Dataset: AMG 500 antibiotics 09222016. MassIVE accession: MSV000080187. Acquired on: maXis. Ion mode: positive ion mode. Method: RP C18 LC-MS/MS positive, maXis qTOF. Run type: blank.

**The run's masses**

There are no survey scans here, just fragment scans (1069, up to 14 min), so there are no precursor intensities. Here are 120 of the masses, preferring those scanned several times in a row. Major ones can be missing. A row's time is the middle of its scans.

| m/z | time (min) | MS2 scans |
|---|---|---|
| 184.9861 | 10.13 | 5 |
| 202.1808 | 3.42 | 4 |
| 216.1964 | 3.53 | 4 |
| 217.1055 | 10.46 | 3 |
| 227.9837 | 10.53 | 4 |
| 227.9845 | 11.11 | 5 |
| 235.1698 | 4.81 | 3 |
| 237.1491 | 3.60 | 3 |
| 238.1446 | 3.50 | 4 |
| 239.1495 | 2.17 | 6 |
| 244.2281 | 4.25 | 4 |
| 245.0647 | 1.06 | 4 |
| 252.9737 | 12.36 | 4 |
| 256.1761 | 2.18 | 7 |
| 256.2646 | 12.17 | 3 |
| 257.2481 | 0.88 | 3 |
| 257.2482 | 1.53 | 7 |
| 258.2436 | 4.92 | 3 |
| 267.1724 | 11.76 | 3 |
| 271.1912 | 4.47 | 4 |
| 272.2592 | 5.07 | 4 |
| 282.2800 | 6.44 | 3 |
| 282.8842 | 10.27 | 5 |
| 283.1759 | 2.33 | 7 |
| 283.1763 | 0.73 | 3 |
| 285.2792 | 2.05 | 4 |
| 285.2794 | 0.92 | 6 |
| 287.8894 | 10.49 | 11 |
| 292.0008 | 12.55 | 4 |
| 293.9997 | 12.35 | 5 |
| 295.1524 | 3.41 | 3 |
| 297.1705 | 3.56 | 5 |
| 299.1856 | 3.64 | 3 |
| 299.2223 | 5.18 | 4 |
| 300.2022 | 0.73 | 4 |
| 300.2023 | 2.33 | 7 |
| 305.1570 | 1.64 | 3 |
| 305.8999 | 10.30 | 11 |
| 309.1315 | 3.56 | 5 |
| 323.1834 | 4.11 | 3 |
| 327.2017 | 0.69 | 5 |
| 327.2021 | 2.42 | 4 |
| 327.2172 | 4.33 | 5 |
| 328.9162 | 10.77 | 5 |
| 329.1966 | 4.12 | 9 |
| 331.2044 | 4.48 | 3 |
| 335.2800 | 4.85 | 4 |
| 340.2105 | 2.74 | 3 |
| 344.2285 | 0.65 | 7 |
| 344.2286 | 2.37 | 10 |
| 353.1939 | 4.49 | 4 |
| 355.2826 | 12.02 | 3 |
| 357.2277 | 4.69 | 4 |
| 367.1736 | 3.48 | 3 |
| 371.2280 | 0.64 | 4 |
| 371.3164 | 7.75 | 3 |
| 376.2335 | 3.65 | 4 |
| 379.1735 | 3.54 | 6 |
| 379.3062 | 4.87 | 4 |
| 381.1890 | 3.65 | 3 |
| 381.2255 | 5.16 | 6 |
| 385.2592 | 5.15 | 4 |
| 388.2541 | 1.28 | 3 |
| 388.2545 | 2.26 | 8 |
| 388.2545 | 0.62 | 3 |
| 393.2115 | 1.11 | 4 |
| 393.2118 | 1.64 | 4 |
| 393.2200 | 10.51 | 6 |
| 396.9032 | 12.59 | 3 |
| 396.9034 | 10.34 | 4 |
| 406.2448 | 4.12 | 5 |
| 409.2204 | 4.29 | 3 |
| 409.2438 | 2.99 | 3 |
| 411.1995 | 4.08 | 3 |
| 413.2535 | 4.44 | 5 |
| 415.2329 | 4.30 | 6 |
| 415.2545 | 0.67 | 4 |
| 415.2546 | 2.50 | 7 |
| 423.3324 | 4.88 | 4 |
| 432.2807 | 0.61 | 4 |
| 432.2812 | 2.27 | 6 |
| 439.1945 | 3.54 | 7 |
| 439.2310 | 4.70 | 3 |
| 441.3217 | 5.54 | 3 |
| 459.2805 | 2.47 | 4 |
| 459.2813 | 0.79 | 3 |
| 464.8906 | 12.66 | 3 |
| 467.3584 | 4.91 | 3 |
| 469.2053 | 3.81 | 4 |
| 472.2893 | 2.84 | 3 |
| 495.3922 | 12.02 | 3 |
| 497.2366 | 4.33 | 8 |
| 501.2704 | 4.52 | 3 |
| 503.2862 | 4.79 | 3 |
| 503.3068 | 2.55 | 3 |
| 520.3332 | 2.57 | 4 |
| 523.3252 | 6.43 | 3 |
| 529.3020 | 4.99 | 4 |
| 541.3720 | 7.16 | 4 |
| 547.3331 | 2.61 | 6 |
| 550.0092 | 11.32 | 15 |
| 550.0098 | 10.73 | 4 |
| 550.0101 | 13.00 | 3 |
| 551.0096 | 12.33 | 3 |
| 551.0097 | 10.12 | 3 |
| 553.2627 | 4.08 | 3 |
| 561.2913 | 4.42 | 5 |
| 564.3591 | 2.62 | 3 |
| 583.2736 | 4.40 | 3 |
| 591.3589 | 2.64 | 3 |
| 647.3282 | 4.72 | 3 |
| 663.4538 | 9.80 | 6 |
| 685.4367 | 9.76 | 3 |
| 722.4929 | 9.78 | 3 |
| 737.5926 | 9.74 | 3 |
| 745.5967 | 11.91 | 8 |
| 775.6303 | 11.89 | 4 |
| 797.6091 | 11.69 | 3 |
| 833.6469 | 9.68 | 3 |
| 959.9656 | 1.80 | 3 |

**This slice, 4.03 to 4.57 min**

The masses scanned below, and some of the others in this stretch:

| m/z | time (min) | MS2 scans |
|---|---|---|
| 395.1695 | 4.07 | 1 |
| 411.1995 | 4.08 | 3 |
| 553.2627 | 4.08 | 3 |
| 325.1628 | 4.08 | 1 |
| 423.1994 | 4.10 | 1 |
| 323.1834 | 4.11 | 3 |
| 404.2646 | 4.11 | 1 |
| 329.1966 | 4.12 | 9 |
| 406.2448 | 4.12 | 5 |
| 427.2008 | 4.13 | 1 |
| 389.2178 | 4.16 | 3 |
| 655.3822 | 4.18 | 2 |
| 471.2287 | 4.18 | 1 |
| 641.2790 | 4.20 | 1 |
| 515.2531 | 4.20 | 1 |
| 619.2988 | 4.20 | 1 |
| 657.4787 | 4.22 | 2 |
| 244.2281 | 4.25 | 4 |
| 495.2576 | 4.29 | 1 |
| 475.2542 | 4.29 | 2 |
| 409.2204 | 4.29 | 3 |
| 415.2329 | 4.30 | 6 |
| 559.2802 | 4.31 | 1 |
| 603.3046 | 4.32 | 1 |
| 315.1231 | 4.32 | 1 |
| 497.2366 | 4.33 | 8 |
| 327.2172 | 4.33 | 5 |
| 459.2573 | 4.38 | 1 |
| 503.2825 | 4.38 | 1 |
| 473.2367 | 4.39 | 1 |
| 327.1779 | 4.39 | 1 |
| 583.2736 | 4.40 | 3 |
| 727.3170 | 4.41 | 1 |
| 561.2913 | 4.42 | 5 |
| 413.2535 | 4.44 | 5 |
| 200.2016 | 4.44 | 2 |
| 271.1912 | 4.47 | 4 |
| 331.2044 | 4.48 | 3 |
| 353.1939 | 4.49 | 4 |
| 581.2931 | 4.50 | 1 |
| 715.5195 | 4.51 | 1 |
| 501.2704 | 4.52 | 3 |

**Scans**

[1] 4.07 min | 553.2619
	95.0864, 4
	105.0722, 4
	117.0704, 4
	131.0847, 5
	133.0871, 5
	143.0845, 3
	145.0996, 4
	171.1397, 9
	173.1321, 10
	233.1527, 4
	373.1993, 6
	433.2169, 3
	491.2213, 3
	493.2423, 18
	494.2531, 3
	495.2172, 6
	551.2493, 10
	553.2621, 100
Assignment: Best ion formula, uncertain: C26H42NaO11+.
Assigned peaks: 553.2621 precursor; 495.2172 C23H36NaO10+ (loss of C3H6O); 494.2531 C26H38O9+•; 433.2169 C22H34NaO7+; 373.1993 C20H30NaO5+; 173.1321 C13H17+; 143.0845 C11H11+; 131.0847 C10H11+; 117.0704 C9H9+; 95.0864 C7H11+

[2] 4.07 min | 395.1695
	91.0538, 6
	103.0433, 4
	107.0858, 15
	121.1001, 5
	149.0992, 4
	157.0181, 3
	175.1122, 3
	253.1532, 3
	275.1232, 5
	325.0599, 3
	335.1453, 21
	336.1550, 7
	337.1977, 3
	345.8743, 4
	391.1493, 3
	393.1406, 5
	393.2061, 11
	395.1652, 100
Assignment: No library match. Formula: undetermined. By mass alone: 107.0858 C8H11+, 91.0538 C7H7+. Possible markers: 91.0538 (benzyl or tropylium).

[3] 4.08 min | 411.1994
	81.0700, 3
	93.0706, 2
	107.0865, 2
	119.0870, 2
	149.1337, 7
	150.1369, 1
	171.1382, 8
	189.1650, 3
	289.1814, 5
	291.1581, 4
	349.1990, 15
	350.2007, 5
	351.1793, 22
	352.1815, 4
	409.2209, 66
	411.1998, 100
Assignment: C19H32NaO8+; most likely C19H32O8 as [M+Na]+. No structure assigned.

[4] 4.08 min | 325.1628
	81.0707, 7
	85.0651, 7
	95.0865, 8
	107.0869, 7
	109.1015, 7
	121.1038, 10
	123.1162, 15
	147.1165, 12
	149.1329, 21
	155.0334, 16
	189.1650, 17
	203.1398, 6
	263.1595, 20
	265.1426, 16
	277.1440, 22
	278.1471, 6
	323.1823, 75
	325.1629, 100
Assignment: Best ion formula, uncertain: C15H26NaO6+. This scan alone may not settle the call.

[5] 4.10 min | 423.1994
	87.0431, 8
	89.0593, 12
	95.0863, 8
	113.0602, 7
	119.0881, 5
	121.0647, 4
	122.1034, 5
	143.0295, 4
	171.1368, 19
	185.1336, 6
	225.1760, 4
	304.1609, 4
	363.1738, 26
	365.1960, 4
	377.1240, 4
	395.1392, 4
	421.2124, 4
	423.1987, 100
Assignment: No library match. Formula: undetermined. By mass alone: 113.0602 C6H9O2+, 95.0863 C7H11+, 89.0593 C4H9O2+, 87.0431 C4H7O2+. Possible markers: 89.0593 (polyethylene glycol unit).

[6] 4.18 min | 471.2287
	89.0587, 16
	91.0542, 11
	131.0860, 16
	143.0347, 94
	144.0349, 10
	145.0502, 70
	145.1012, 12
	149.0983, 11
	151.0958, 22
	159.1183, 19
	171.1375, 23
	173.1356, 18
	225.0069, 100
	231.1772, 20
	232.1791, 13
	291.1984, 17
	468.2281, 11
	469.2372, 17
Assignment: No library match. Formula: undetermined. By mass alone: 145.1012 C11H13+, 131.0860 C10H11+, 91.0542 C7H7+, 89.0587 C4H9O2+. Possible markers: 89.0587 (polyethylene glycol unit).

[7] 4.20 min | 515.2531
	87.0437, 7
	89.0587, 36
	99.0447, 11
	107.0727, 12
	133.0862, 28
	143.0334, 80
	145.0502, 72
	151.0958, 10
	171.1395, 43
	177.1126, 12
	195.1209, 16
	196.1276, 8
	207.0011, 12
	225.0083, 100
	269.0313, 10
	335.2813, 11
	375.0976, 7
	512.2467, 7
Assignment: C22H43O11S+; most likely C22H42O11S as [M+H]+. No structure assigned.
Ranked candidates for C22H42O11S [M+H]+: CCCCCCCCCCOCCOCCOCCOCCOC(=O)CC(C(=O)O)S(=O)(=O)O (in silico) (0.11); CCCCCCCCCCOCCOCCOCCOCCOC(=O)C(CC(=O)O)S(=O)(=O)O (in silico) (0.05); none of these (0.84)
Assigned peaks: 375.0976 C12H23O11S+; 335.2813 C18H39O5+; 269.0313 C8H13O8S+; 195.1209 C12H19S+; 177.1126 C8H17O4+; 151.0958 C6H15O4+; 145.0502 C6H9O4+; 143.0334 C6H7O4+; 133.0862 C6H13O3+; 99.0447 C5H7O2+; 89.0587 C4H9O2+; 87.0437 C4H7O2+

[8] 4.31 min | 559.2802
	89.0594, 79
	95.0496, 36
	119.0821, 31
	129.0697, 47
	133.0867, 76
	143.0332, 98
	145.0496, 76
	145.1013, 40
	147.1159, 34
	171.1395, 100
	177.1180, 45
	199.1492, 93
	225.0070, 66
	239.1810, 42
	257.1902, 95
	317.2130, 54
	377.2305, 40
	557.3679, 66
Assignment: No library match. Formula: undetermined. By mass alone: 145.1013 C11H13+, 133.0867 C6H13O3+, 129.0697 C10H9+, 95.0496 C6H7O+, 89.0594 C4H9O2+. Possible markers: 133.0867 (polyethylene glycol unit), 89.0594 (polyethylene glycol unit).

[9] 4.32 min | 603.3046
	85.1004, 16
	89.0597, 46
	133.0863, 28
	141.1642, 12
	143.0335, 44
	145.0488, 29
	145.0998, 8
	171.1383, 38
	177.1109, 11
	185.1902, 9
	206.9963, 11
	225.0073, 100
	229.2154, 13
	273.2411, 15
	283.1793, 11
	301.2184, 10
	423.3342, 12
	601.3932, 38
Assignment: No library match. Formula: undetermined. By mass alone: 141.1642 C10H21+, 133.0863 C6H13O3+, 89.0597 C4H9O2+, 85.1004 C6H13+. Possible markers: 133.0863 (polyethylene glycol unit), 89.0597 (polyethylene glycol unit).

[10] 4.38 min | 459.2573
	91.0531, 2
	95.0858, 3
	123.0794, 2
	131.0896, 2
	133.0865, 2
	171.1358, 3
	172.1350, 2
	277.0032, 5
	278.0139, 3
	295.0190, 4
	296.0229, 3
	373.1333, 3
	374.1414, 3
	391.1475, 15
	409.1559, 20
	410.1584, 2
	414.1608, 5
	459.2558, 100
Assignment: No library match. Formula: undetermined. By mass alone: 133.0865 C6H13O3+, 95.0858 C7H11+.

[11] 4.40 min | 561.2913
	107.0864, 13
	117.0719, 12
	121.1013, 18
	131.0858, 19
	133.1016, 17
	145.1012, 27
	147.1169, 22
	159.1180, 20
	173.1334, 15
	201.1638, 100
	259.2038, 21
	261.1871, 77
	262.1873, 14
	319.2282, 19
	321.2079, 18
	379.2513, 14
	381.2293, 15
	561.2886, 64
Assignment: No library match. Formula: undetermined. Mass differences fit C6H12O6 to 381.2293. By mass alone: 173.1334 C13H17+, 147.1169 C11H15+, 145.1012 C11H13+, 133.1016 C10H13+, 131.0858 C10H11+, 121.1013 C9H13+, 107.0864 C8H11+.

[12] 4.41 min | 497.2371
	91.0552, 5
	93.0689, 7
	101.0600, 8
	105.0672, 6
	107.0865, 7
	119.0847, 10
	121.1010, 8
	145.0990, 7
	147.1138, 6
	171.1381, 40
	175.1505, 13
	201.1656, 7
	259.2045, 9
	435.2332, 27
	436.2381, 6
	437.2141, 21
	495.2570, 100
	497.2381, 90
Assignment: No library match. Formula: undetermined. Mass differences fit C2H4O2 to 437.2141. By mass alone: 121.1010 C9H13+, 107.0865 C8H11+, 91.0552 C7H7+.

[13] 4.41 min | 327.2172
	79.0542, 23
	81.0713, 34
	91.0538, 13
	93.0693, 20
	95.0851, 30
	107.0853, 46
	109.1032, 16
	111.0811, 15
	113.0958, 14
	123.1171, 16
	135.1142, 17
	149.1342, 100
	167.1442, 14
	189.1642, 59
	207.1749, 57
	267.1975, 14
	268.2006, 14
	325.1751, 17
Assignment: C18H31O5+; most likely C18H30O5 as [M+H]+. No structure assigned.
Assigned peaks: 207.1749 C14H23O+; 189.1642 C14H21+; 167.1442 C11H19O+; 123.1171 C9H15+; 113.0958 C7H13O+; 111.0811 C7H11O+; 107.0853 C8H11+; 95.0851 C7H11+; 93.0693 C7H9+; 91.0538 C7H7+; 79.0542 C6H7+

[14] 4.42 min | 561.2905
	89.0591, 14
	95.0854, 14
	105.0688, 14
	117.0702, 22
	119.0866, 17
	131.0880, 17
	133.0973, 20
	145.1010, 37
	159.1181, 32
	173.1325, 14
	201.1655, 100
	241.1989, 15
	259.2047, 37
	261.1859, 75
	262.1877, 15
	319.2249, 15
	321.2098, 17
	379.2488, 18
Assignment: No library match. Formula: undetermined. By mass alone: 173.1325 C13H17+, 145.1010 C11H13+, 117.0702 C9H9+, 95.0854 C7H11+, 89.0591 C4H9O2+.

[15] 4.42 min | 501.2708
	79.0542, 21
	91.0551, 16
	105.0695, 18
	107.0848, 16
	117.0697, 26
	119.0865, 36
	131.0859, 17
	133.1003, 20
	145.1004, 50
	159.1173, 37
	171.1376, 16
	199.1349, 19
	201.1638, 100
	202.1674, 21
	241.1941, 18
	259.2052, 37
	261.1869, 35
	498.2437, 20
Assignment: C25H41O10+; most likely C25H40O10 as [M+H]+. No structure assigned. This scan alone may not settle the call.
Assigned peaks: 259.2052 C18H27O+; 241.1941 C18H25+; 201.1638 C15H21+; 171.1376 C10H19O2+; 159.1173 C12H15+; 145.1004 C11H13+; 133.1003 C10H13+; 131.0859 C10H11+; 119.0865 C9H11+; 117.0697 C9H9+; 107.0848 C8H11+; 105.0695 C8H9+; 91.0551 C7H7+; 79.0542 C6H7+

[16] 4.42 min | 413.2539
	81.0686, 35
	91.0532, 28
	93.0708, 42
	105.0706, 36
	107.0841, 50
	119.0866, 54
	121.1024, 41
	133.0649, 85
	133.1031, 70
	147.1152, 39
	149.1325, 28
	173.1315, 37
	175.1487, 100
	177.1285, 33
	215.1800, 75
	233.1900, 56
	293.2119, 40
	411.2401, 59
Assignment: Best ion formula, uncertain: C22H37O7+. This scan alone may not settle the call.
Assigned peaks: 293.2119 C18H29O3+; 233.1900 C16H25O+; 215.1800 C16H23+; 177.1285 C12H17O+; 175.1487 C13H19+; 173.1315 C13H17+; 149.1325 C11H17+; 133.0649 C9H9O+; 119.0866 C9H11+; 105.0706 C8H9+; 93.0708 C7H9+

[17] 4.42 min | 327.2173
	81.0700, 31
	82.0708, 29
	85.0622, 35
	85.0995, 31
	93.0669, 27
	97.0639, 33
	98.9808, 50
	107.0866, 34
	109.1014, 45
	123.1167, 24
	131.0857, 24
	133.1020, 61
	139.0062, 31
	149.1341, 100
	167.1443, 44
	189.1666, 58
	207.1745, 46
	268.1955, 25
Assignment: Best ion formula, uncertain: C18H31O5+. Some main peaks are unassigned, so the spectrum may be mixed.

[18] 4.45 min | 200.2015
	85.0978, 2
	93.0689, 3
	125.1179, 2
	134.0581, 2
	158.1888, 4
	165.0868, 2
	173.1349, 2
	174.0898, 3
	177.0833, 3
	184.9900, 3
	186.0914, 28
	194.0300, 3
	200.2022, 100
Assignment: Composition C12H26NO+; not identified further. This scan alone may not settle the call.

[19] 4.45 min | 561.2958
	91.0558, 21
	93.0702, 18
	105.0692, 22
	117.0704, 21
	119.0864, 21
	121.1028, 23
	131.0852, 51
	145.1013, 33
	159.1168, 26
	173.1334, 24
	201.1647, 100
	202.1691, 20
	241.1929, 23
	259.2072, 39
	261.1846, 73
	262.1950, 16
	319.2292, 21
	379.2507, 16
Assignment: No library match. Formula: undetermined. By mass alone: 173.1334 C13H17+, 159.1168 C12H15+, 145.1013 C11H13+, 131.0852 C10H11+, 119.0864 C9H11+, 117.0704 C9H9+, 105.0692 C8H9+, 93.0702 C7H9+.

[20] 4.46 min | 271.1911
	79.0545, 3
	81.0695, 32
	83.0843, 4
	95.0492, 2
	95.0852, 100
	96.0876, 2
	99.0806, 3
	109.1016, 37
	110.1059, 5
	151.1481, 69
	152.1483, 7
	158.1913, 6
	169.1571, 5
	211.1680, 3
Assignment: C15H27O4+; most likely C15H26O4 as [M+H]+. No structure assigned.
Assigned peaks: 151.1481 C11H19+; 109.1016 C8H13+; 95.0852 C7H11+; 81.0695 C6H9+

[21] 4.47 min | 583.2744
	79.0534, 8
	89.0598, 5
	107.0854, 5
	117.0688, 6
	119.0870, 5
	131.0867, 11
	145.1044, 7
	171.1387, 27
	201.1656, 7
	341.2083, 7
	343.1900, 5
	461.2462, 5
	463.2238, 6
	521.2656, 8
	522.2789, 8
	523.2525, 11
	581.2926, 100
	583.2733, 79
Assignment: Best ion formula, uncertain: C27H44NaO12+. This scan alone may not settle the call.

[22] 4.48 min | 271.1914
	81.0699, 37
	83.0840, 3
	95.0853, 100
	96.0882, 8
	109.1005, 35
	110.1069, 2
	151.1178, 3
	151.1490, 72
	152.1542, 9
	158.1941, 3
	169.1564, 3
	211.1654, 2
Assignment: C15H27O4+; most likely C15H26O4 as [M+H]+. No structure assigned.
Assigned peaks: 151.1490 C11H19+; 109.1005 C8H13+; 95.0853 C7H11+; 81.0699 C6H9+

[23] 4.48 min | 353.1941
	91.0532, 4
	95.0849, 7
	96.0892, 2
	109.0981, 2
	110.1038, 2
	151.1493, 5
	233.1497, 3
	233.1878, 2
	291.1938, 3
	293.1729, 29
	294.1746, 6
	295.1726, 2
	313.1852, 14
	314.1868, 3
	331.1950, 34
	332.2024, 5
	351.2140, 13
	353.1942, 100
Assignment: Best ion formula, uncertain: C17H30NaO6+.

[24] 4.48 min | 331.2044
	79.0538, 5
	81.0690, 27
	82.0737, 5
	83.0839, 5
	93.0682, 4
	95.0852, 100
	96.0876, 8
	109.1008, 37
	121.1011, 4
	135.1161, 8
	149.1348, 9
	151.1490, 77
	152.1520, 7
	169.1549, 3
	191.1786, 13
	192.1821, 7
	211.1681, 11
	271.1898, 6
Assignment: Best ion formula, uncertain: C17H32O4P+.
Assigned peaks: 191.1786 C14H23+; 151.1490 C11H19+; 135.1161 C10H15+; 109.1008 C8H13+; 95.0852 C7H11+; 81.0690 C6H9+; 79.0538 C6H7+

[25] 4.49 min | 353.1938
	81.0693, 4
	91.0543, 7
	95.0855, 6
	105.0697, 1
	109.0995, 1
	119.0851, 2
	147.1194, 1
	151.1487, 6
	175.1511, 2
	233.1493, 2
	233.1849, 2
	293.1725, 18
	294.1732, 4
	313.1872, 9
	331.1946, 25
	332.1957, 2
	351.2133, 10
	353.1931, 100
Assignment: Best ion formula, uncertain: C17H30NaO6+.

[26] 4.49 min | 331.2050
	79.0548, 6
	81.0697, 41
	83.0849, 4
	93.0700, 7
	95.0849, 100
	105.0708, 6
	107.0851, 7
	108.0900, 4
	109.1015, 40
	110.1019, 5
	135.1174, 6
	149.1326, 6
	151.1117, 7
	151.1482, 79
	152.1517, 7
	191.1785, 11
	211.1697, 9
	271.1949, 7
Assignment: Best ion formula, uncertain: C17H32O4P+.
Assigned peaks: 191.1785 C14H23+; 151.1482 C11H19+; 151.1117 C10H15O+; 149.1326 C11H17+; 135.1174 C10H15+; 109.1015 C8H13+; 107.0851 C8H11+; 105.0708 C8H9+; 95.0849 C7H11+; 93.0700 C7H9+; 83.0849 C6H11+; 81.0697 C6H9+; 79.0548 C6H7+

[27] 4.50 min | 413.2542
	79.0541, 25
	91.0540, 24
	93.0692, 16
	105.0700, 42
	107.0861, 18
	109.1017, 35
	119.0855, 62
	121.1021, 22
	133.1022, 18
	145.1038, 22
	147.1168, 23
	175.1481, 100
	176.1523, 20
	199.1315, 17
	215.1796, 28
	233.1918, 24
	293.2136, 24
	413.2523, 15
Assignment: C22H37O7+; most likely C22H36O7 as [M+H]+. No structure assigned.
Assigned peaks: 413.2523 precursor; 215.1796 C16H23+; 175.1481 C13H19+; 147.1168 C11H15+; 133.1022 C10H13+; 121.1021 C9H13+; 119.0855 C9H11+; 109.1017 C8H13+; 107.0861 C8H11+; 105.0700 C8H9+; 93.0692 C7H9+; 91.0540 C7H7+; 79.0541 C6H7+

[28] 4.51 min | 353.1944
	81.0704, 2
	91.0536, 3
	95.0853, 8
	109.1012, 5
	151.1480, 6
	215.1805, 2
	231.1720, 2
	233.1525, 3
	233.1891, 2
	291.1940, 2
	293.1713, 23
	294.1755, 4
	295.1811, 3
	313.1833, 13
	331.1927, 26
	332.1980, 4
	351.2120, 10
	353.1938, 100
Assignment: Best ion formula, uncertain: C17H30NaO6+. This scan alone may not settle the call.

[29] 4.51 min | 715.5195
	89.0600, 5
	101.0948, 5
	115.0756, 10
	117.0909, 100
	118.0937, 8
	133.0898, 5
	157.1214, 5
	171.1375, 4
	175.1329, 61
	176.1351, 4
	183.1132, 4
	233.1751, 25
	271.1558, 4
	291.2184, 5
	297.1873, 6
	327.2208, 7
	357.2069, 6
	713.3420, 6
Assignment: Likely PPG (12), CC(O)COC(C)COC(C)COC(C)COC(C)COC(C)COC(C)COC(C)COC(C)COC(C)COC(C)COC(C)CO or a close isomer (C36H74O13, [M+H]+).
Ranked candidates for C36H74O13 [M+H]+: PPG (12), CC(O)COC(C)COC(C)COC(C)COC(C)COC(C)COC(C)COC(C)COC(C)COC(C)COC(C)COC(C)CO (0.32); none of these (0.68)
Assigned peaks: 357.2069 C22H29O4+; 291.2184 C15H31O5+; 233.1751 C12H25O4+; 175.1329 C9H19O3+; 157.1214 C9H17O2+; 117.0909 C6H13O2+; 115.0756 C6H11O2+; 89.0600 C4H9O2+

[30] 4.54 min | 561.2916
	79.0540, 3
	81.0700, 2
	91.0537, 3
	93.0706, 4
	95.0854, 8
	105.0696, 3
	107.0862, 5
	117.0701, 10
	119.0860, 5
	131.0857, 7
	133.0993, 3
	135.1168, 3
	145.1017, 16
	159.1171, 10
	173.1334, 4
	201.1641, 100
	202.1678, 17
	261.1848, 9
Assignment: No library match. Formula: undetermined. By mass alone: 159.1171 C12H15+, 145.1017 C11H13+, 131.0857 C10H11+, 117.0701 C9H9+, 95.0854 C7H11+.

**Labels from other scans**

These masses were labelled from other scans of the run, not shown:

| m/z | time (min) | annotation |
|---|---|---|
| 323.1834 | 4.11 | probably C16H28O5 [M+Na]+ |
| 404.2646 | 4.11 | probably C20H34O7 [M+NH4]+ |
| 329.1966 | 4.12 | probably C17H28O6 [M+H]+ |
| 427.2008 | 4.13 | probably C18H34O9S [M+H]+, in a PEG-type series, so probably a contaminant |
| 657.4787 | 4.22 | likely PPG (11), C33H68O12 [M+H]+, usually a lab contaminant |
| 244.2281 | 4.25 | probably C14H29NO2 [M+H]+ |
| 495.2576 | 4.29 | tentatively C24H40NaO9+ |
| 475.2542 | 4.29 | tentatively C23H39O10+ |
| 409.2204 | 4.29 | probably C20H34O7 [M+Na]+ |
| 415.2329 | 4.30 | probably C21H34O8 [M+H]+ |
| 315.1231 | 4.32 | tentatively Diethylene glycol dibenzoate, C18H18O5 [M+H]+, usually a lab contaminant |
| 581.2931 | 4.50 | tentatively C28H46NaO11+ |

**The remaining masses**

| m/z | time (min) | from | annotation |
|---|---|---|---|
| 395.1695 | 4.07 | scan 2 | not assigned |
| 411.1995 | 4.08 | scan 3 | probably C19H32O8 [M+Na]+ |
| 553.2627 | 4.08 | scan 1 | tentatively C26H42NaO11+ |
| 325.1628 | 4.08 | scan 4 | tentatively C15H26NaO6+ |
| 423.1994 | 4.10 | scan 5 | not assigned |
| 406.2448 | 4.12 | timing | probably [M+NH4]+ of the molecule that gives 411.1995 (C19H32O8) |
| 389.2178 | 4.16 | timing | probably [M+H]+ of the molecule that gives 411.1995 (C19H32O8) |
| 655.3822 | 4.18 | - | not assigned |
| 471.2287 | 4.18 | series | likely an ethoxylated polymer, one of a series 44.026 Da apart in neutral mass |
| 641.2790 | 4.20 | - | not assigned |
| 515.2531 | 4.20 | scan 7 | probably C22H42O11S [M+H]+, in a PEG-type series, so probably a contaminant |
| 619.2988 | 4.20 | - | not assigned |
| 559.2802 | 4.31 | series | likely an ethoxylated polymer, one of a series 44.026 Da apart in neutral mass |
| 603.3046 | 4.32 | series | likely an ethoxylated polymer, one of a series 44.026 Da apart in neutral mass |
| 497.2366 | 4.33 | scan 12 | not assigned |
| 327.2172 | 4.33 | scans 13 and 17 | probably C18H30O5 [M+H]+ |
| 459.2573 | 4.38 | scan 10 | not assigned |
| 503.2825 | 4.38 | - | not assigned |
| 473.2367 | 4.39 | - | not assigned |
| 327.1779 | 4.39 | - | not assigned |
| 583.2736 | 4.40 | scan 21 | tentatively C27H44NaO12+ |
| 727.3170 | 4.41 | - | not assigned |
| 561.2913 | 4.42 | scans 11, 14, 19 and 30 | not assigned |
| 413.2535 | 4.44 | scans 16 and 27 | probably C22H36O7 [M+H]+ |
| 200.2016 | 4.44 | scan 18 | probably C12H26NO+ |
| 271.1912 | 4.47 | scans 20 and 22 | probably C15H26O4 [M+H]+ |
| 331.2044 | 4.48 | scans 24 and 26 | tentatively C17H32O4P+ |
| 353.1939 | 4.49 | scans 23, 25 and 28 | tentatively C17H30NaO6+ |
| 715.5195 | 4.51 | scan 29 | likely PPG (12) or an isomer, C36H74O13 [M+H]+, usually a lab contaminant |
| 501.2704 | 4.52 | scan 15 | probably C25H40O10 [M+H]+ |

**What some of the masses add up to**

- At 4.08 min, 3 masses probably come from one molecule, C19H32O8: 411.1995 [M+Na]+, 389.2178 [M+H]+ and 406.2448 [M+NH4]+.